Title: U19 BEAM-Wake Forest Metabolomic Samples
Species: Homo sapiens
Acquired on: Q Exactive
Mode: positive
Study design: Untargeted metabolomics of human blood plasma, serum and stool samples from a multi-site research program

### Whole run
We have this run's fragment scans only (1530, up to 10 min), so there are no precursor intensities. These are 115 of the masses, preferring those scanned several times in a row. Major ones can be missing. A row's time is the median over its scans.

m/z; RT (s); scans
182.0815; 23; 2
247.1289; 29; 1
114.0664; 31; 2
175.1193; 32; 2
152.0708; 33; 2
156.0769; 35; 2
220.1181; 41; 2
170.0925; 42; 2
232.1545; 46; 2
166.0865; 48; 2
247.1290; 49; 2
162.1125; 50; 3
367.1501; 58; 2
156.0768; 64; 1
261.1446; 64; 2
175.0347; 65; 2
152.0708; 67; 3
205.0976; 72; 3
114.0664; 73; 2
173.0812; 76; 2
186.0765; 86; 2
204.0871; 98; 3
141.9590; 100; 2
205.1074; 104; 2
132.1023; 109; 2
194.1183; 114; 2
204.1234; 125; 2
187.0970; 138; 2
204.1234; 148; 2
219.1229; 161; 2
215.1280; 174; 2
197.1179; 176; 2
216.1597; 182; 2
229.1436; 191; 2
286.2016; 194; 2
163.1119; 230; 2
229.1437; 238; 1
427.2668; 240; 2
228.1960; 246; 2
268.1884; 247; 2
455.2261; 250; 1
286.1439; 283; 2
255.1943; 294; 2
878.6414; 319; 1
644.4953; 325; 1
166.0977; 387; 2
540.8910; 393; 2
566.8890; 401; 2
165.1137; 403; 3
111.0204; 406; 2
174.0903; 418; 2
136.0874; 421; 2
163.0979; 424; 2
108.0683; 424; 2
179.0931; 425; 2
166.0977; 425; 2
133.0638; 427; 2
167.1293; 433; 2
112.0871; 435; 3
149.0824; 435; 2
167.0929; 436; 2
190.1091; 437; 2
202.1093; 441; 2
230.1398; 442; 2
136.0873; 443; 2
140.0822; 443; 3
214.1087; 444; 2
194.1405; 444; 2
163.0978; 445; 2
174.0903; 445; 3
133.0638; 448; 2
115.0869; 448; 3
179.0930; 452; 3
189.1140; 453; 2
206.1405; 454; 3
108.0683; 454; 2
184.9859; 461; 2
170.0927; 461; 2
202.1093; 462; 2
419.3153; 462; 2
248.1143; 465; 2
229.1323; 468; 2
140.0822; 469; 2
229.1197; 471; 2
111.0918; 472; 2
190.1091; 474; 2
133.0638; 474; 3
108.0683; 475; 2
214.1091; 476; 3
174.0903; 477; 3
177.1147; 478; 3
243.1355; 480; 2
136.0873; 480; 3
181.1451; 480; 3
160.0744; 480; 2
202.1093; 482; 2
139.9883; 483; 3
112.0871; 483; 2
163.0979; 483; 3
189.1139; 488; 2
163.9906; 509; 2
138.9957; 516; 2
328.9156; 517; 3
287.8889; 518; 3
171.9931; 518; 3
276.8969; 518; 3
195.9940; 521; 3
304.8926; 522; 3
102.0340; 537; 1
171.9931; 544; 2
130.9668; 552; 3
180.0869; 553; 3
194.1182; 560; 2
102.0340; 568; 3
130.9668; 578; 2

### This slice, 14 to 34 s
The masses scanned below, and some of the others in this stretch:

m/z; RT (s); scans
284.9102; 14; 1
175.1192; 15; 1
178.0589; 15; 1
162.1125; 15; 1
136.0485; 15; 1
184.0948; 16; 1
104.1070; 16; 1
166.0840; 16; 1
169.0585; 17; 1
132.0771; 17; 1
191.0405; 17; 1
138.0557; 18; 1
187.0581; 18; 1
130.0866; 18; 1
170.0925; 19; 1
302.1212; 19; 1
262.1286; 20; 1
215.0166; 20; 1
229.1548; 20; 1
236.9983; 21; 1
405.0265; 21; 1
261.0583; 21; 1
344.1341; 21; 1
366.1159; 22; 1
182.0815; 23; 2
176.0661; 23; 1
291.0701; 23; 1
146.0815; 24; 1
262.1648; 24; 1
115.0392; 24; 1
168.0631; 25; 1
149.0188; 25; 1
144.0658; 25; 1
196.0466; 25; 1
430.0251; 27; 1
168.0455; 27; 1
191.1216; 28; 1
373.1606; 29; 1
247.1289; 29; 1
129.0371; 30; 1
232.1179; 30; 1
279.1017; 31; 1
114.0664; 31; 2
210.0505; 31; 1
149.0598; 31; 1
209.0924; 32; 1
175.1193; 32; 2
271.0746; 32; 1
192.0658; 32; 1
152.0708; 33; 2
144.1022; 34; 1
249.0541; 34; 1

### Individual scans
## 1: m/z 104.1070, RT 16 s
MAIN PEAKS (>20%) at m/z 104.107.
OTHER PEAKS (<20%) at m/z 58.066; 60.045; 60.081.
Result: The ion is C5H14NO+. Estimated probability 1.00.
Peaks:
m/z 58.066 C3H8N+ (loss of C2H6O)
m/z 60.045 C2H6NO+ (loss of C3H8)
m/z 60.081 C3H10N+ (loss of C2H4O)
m/z 104.107 precursor

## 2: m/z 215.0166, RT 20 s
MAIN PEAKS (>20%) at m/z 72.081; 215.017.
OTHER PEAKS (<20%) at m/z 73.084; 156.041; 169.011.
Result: Ion formula probably C6H8NaO7+. A better scan would help confirm this.

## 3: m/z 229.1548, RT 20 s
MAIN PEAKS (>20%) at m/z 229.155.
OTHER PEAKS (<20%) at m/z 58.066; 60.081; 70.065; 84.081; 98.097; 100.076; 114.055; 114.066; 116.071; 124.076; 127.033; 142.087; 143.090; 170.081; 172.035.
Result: [M]+ of C11H21N2O3, probably Tmap, CC(C(=O)N1CCCC1C(=O)[O-])[N+](C)(C)C. Estimated probability 0.70.
Structure candidates for C11H20N2O3 [M]+, most likely first:
Tmap, CC(C(=O)N1CCCC1C(=O)[O-])[N+](C)(C)C (0.70)
none of these (0.30)
Peaks:
m/z 58.066 C3H8N+
m/z 60.081 C3H10N+ protonated trimethylamine
m/z 70.065 C4H8N+ pyrrolinium (proline/pyrrolidine immonium)
m/z 84.081 C5H10N+
m/z 98.097 C6H12N+
m/z 100.076 C5H10NO+
m/z 114.055 C5H8NO2+
m/z 116.071 C5H10NO2+
m/z 124.076 C7H10NO+
m/z 142.087 C7H12NO2+ (loss of C4H9NO)
m/z 170.081 C8H12NO3+ (loss of C3H9N)
m/z 229.155 precursor

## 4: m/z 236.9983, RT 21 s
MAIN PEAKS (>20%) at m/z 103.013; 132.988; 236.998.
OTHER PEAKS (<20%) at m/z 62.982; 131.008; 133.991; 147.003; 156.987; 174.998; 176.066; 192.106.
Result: Likely inorganic or metal-containing ion. A better scan would help confirm this. Estimated probability 0.78.

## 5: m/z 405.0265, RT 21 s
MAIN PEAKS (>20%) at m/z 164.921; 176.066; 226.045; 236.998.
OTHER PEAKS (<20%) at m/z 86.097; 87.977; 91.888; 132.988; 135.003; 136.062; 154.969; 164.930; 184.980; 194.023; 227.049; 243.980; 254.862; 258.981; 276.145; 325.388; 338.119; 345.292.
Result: Fragments with one fitting formula: 136.062 C5H6N5+, 86.097 C5H12N+.

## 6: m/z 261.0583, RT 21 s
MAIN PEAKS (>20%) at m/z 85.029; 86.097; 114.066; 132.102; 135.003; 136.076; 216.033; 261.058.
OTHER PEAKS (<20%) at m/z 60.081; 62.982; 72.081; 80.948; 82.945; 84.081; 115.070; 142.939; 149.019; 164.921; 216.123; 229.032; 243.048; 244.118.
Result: Losses from the precursor: CH4O to 229.032. Fragments with one fitting formula: 114.066 C4H8N3O+, 85.029 C4H5O2+.

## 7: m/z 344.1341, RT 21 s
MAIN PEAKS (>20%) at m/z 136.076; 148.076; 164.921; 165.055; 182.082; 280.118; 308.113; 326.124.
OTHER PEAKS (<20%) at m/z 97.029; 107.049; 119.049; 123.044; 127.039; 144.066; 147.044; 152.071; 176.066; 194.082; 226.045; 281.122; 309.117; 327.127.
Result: Likely N-Fructosyl tyrosine, O=C(O)C(Cc1ccc(O)cc1)NCC1(O)OC(CO)C(O)C1O or a close isomer (C15H21NO8, [M+H]+). Estimated probability 0.86. Class: Carboxylic acids and derivatives.
Structure candidates for C15H21NO8 [M+H]+, most likely first:
N-Fructosyl tyrosine, O=C(O)C(Cc1ccc(O)cc1)NCC1(O)OC(CO)C(O)C1O (0.26)
N-(1-deoxy-fructopyranos-1-yl)-tyrosine betaine, O=C(O)C(Cc1ccc(O)cc1)NCC1(O)OCC(O)C(O)C1O (0.15)
O=C(O)C(Cc1ccc(O)cc1)NCC(=O)C(O)C(O)C(O)CO (0.03)
none of these (0.56)
Peaks:
m/z 97.029 C5H5O2+
m/z 107.049 C7H7O+
m/z 119.049 C8H7O+
m/z 123.044 C7H7O2+
m/z 127.039 C6H7O3+
m/z 136.076 C8H10NO+
m/z 144.066 C6H10NO3+
m/z 147.044 C9H7O2+
m/z 148.076 C9H10NO+
m/z 152.071 C8H10NO2+
m/z 165.055 C9H9O3+
m/z 182.082 C9H12NO3+
m/z 194.082 C10H12NO3+
m/z 280.118 C14H18NO5+ (loss of CH2O2 + H2O)
m/z 308.113 C15H18NO6+ (loss of 2 H2O)
m/z 326.124 C15H20NO7+ (loss of H2O)

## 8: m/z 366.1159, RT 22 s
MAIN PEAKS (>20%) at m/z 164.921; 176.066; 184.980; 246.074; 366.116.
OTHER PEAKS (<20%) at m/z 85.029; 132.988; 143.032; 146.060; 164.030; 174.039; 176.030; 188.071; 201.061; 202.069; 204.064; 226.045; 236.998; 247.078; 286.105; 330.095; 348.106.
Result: Elutes with scan 7, and the two masses fit one molecule, C15H21NO8, as [M+H]+ there and [M+Na]+ here. The ion is then C15H21NNaO8+.

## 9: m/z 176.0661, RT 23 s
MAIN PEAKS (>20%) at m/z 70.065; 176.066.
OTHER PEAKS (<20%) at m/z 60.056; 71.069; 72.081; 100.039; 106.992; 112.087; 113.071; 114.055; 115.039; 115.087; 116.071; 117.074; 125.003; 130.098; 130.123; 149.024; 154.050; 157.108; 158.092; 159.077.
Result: Fragments with one fitting formula: 113.071 C5H9N2O+.

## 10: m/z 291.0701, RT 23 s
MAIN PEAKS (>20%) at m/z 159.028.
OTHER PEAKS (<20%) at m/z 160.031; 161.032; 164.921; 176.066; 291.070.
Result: [M+Na]+ of C10H12N4O5, probably Inosine, O=c1nc[nH]c2c1ncn2C1OC(CO)C(O)C1O. Estimated probability 0.83. Class: Purine nucleosides.
Structure candidates for C10H12N4O5 [M+Na]+, most likely first:
Inosine, O=c1nc[nH]c2c1ncn2C1OC(CO)C(O)C1O (0.83)
Allopurinol riboside, OCC1OC(n2ncc3c(O)ncnc32)C(O)C1O (0.03)
none of these (0.14)
Peaks:
m/z 159.028 C5H4N4NaO+
m/z 176.066 C5H10N3O4+
m/z 291.070 precursor

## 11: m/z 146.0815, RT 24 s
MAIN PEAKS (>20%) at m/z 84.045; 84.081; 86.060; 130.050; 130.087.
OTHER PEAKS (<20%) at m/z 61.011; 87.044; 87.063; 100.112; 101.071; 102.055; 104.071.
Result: [M+H]+ of C6H11NO3, probably 4-acetamidobutanoate, CC(=O)NCCCC(=O)O. Estimated probability 0.83.
Structure candidates for C6H11NO3 [M+H]+, most likely first:
4-acetamidobutanoate, CC(=O)NCCCC(=O)O (0.83)
none of these (0.17)
Peaks:
m/z 84.045 C4H6NO+ (loss of C2H6O2)
m/z 84.081 C5H10N+ (loss of CH2O3)
m/z 86.060 C4H8NO+ (loss of C2H4O2)
m/z 87.044 C4H7O2+ (loss of C2H5NO)
m/z 130.050 C5H8NO3+ (loss of CH4)

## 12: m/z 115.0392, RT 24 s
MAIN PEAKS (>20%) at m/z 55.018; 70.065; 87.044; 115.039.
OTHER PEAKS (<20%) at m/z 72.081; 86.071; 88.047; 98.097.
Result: Losses from the precursor: CO to 87.044, C2H4O2 to 55.018. Fragments with one fitting formula: 87.044 C4H7O2+, 55.018 C3H3O+.

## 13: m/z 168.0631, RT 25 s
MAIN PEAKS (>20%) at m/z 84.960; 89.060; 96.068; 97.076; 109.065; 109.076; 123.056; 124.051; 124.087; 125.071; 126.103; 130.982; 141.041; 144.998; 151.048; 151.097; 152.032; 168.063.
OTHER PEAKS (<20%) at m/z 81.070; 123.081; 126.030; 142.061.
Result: The ion is C6H11NNaO3+. This ion alone may not settle the call. Some main peaks are unassigned, so the spectrum may be mixed.

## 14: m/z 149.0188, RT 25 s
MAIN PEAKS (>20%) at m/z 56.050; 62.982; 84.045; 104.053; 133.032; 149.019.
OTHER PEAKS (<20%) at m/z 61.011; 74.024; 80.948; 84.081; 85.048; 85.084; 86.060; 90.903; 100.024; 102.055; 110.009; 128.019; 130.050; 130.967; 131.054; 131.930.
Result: Fragments with one fitting formula: 74.024 C2H4NO2+.

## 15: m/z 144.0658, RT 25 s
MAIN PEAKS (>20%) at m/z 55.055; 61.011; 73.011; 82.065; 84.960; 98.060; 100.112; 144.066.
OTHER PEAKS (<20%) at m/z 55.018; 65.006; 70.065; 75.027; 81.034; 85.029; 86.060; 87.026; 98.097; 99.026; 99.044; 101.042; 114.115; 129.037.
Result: The ion is C6H10NO3+.

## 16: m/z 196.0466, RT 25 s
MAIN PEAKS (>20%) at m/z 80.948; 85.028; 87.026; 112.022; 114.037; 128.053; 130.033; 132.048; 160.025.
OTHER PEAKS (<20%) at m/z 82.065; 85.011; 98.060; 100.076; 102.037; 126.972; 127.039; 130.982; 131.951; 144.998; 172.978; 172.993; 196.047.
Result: C6H14NO2S2+; most likely C6H13NO2S2 as [M+H]+. No structure assigned. Estimated probability 0.78.
Peaks:
m/z 82.065 C5H8N+
m/z 85.011 C4H5S+
m/z 85.028 C4H5O2+
m/z 87.026 C4H7S+
m/z 98.060 C5H8NO+
m/z 100.076 C5H10NO+ (loss of CH4OS2)
m/z 102.037 C4H8NS+ (loss of C2H6O2S)
m/z 112.022 C5H6NS+
m/z 114.037 C5H8NS+
m/z 128.053 C6H10NS+
m/z 130.033 C5H8NOS+
m/z 132.048 C5H10NOS+ (loss of CH4OS)
m/z 160.025 C6H10NS2+ (loss of 2 H2O)
m/z 196.047 precursor

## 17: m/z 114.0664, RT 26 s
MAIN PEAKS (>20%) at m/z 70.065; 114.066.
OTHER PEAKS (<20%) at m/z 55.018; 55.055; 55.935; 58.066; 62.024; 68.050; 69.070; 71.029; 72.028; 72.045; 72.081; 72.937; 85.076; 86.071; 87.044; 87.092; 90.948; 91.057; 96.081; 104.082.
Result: The ion is C4H8N3O+.

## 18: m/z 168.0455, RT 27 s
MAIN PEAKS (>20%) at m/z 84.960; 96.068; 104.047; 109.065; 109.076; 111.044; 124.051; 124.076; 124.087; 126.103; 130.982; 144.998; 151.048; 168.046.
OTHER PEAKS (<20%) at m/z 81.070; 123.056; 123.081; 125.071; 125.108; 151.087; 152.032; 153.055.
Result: The ion is C6H11NNaOS+. This ion alone may not settle the call. Some main peaks are unassigned, so the spectrum may be mixed.

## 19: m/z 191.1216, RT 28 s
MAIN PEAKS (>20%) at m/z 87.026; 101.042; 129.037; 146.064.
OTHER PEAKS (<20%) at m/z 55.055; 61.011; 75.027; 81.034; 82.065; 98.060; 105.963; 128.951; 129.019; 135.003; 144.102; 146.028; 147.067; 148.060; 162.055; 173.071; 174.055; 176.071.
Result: Losses from the precursor: C2H7N to 146.064. Ranked ion formulas (unconfirmed): C8H19N2OS+ 0.53. Top candidate: [M+H]+ of C8H18N2OS. Assuming C8H19N2OS+: assigned ions: 146.064 C6H12NOS+, 101.042 C5H9S+, 98.060 C5H8NO+, 87.026 C4H7S+, 81.034 C5H5O+, 75.027 C3H7S+, 61.011 C2H5S+, 55.055 C4H7+.

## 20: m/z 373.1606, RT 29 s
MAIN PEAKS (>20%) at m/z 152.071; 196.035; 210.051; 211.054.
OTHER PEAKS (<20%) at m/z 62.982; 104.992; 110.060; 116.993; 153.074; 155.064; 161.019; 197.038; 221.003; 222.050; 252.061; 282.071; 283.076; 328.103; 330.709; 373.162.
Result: Ion formula probably C16H25N2O8+. A better scan would help confirm this.

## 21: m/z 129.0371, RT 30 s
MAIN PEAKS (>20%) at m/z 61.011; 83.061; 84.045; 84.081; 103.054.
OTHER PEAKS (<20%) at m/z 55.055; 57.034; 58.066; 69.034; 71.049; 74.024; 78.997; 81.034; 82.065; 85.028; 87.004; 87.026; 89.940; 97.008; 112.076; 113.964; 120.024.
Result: Fragments with one fitting formula: 83.061 C4H7N2+, 71.049 C4H7O+, 69.034 C4H5O+.

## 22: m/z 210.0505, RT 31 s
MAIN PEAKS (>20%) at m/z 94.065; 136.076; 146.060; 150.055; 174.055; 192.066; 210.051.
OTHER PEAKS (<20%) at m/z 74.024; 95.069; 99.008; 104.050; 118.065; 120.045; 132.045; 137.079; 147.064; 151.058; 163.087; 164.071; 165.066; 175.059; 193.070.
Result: Fragments with one fitting formula: 99.008 C4H3O3+, 74.024 C2H4NO2+.

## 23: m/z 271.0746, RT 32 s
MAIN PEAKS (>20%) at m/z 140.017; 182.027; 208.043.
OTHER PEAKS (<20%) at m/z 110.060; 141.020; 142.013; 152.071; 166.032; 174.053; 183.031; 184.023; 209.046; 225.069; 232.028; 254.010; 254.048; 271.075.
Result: [M+H]+ of C11H14N2O4S, probably 3-(Cystein-S-yl)paracetamol, CC(=O)Nc1ccc(O)c(SCC(N)C(=O)O)c1. Estimated probability 0.76. Class: Carboxylic acids and derivatives.
Structure candidates for C11H14N2O4S [M+H]+, most likely first:
3-(Cystein-S-yl)paracetamol, CC(=O)Nc1ccc(O)c(SCC(N)C(=O)O)c1 (0.76)
none of these (0.24)
Peaks:
m/z 140.017 C6H6NOS+
m/z 152.071 C8H10NO2+
m/z 166.032 C8H8NOS+
m/z 182.027 C8H8NO2S+ (loss of C3H7NO2)
m/z 208.043 C10H10NO2S+ (loss of CH5NO2)
m/z 225.069 C10H13N2O2S+ (loss of CH2O2)
m/z 254.048 C11H12NO4S+ (loss of NH3)
m/z 271.075 precursor

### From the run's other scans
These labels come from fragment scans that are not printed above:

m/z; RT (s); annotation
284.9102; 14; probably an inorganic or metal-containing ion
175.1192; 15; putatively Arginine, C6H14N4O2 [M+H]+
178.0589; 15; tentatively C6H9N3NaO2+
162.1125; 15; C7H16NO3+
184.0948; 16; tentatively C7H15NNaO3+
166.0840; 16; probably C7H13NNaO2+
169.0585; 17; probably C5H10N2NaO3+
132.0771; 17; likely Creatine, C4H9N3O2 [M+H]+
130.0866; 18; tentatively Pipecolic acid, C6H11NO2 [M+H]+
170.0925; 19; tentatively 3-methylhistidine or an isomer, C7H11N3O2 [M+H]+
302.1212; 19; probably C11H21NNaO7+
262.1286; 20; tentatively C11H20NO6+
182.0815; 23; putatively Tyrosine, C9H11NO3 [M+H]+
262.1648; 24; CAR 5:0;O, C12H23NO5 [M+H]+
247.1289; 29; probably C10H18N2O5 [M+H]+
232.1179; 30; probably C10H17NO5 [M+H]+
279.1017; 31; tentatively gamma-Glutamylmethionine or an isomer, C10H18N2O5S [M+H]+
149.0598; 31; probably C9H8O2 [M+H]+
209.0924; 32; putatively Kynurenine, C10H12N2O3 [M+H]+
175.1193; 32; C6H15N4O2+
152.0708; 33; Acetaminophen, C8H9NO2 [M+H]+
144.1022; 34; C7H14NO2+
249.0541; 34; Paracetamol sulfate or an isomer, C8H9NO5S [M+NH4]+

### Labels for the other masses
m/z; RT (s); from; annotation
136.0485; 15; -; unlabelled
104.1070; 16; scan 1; C5H14NO+
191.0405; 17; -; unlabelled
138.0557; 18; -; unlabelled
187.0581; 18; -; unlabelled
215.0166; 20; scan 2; tentatively C6H8NaO7+
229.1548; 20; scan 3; likely Tmap, C11H21N2O3 [M]+
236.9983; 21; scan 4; probably an inorganic or metal-containing ion
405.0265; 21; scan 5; unlabelled
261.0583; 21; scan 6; unlabelled
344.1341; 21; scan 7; likely N-Fructosyl tyrosine or an isomer, C15H21NO8 [M+H]+
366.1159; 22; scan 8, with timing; probably [M+Na]+ of the molecule that gives 344.1341 (likely N-Fructosyl tyrosine or an isomer)
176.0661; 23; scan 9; unlabelled
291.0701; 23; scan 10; likely Inosine, C10H12N4O5 [M+Na]+
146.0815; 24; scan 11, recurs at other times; likely 4-acetamidobutanoate, C6H11NO3 [M+H]+ (perhaps background, or a peak's tail)
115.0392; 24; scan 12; unlabelled
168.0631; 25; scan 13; probably C6H11NNaO3+ (the spectrum may be mixed)
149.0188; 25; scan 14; unlabelled
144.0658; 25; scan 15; probably C6H10NO3+
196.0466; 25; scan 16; probably C6H13NO2S2 [M+H]+
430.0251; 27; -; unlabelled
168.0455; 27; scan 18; probably C6H11NNaOS+ (the spectrum may be mixed)
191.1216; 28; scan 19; unlabelled
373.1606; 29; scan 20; tentatively C16H25N2O8+
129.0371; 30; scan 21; unlabelled
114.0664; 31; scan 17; probably C4H8N3O+
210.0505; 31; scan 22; unlabelled
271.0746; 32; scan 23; likely 3-(Cystein-S-yl)paracetamol, C11H14N2O4S [M+H]+
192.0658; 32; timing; probably [M+H-NH3]+ of the molecule that gives 209.0924 (putatively Kynurenine)

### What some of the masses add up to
- At 21 s, 2 masses probably come from one molecule, likely N-Fructosyl tyrosine or an isomer (C15H21NO8): 344.1341 [M+H]+ and 366.1159 [M+Na]+.
- At 32 s, 2 masses probably come from one molecule, putatively Kynurenine (C10H12N2O3): 209.0924 [M+H]+ and 192.0658 [M+H-NH3]+.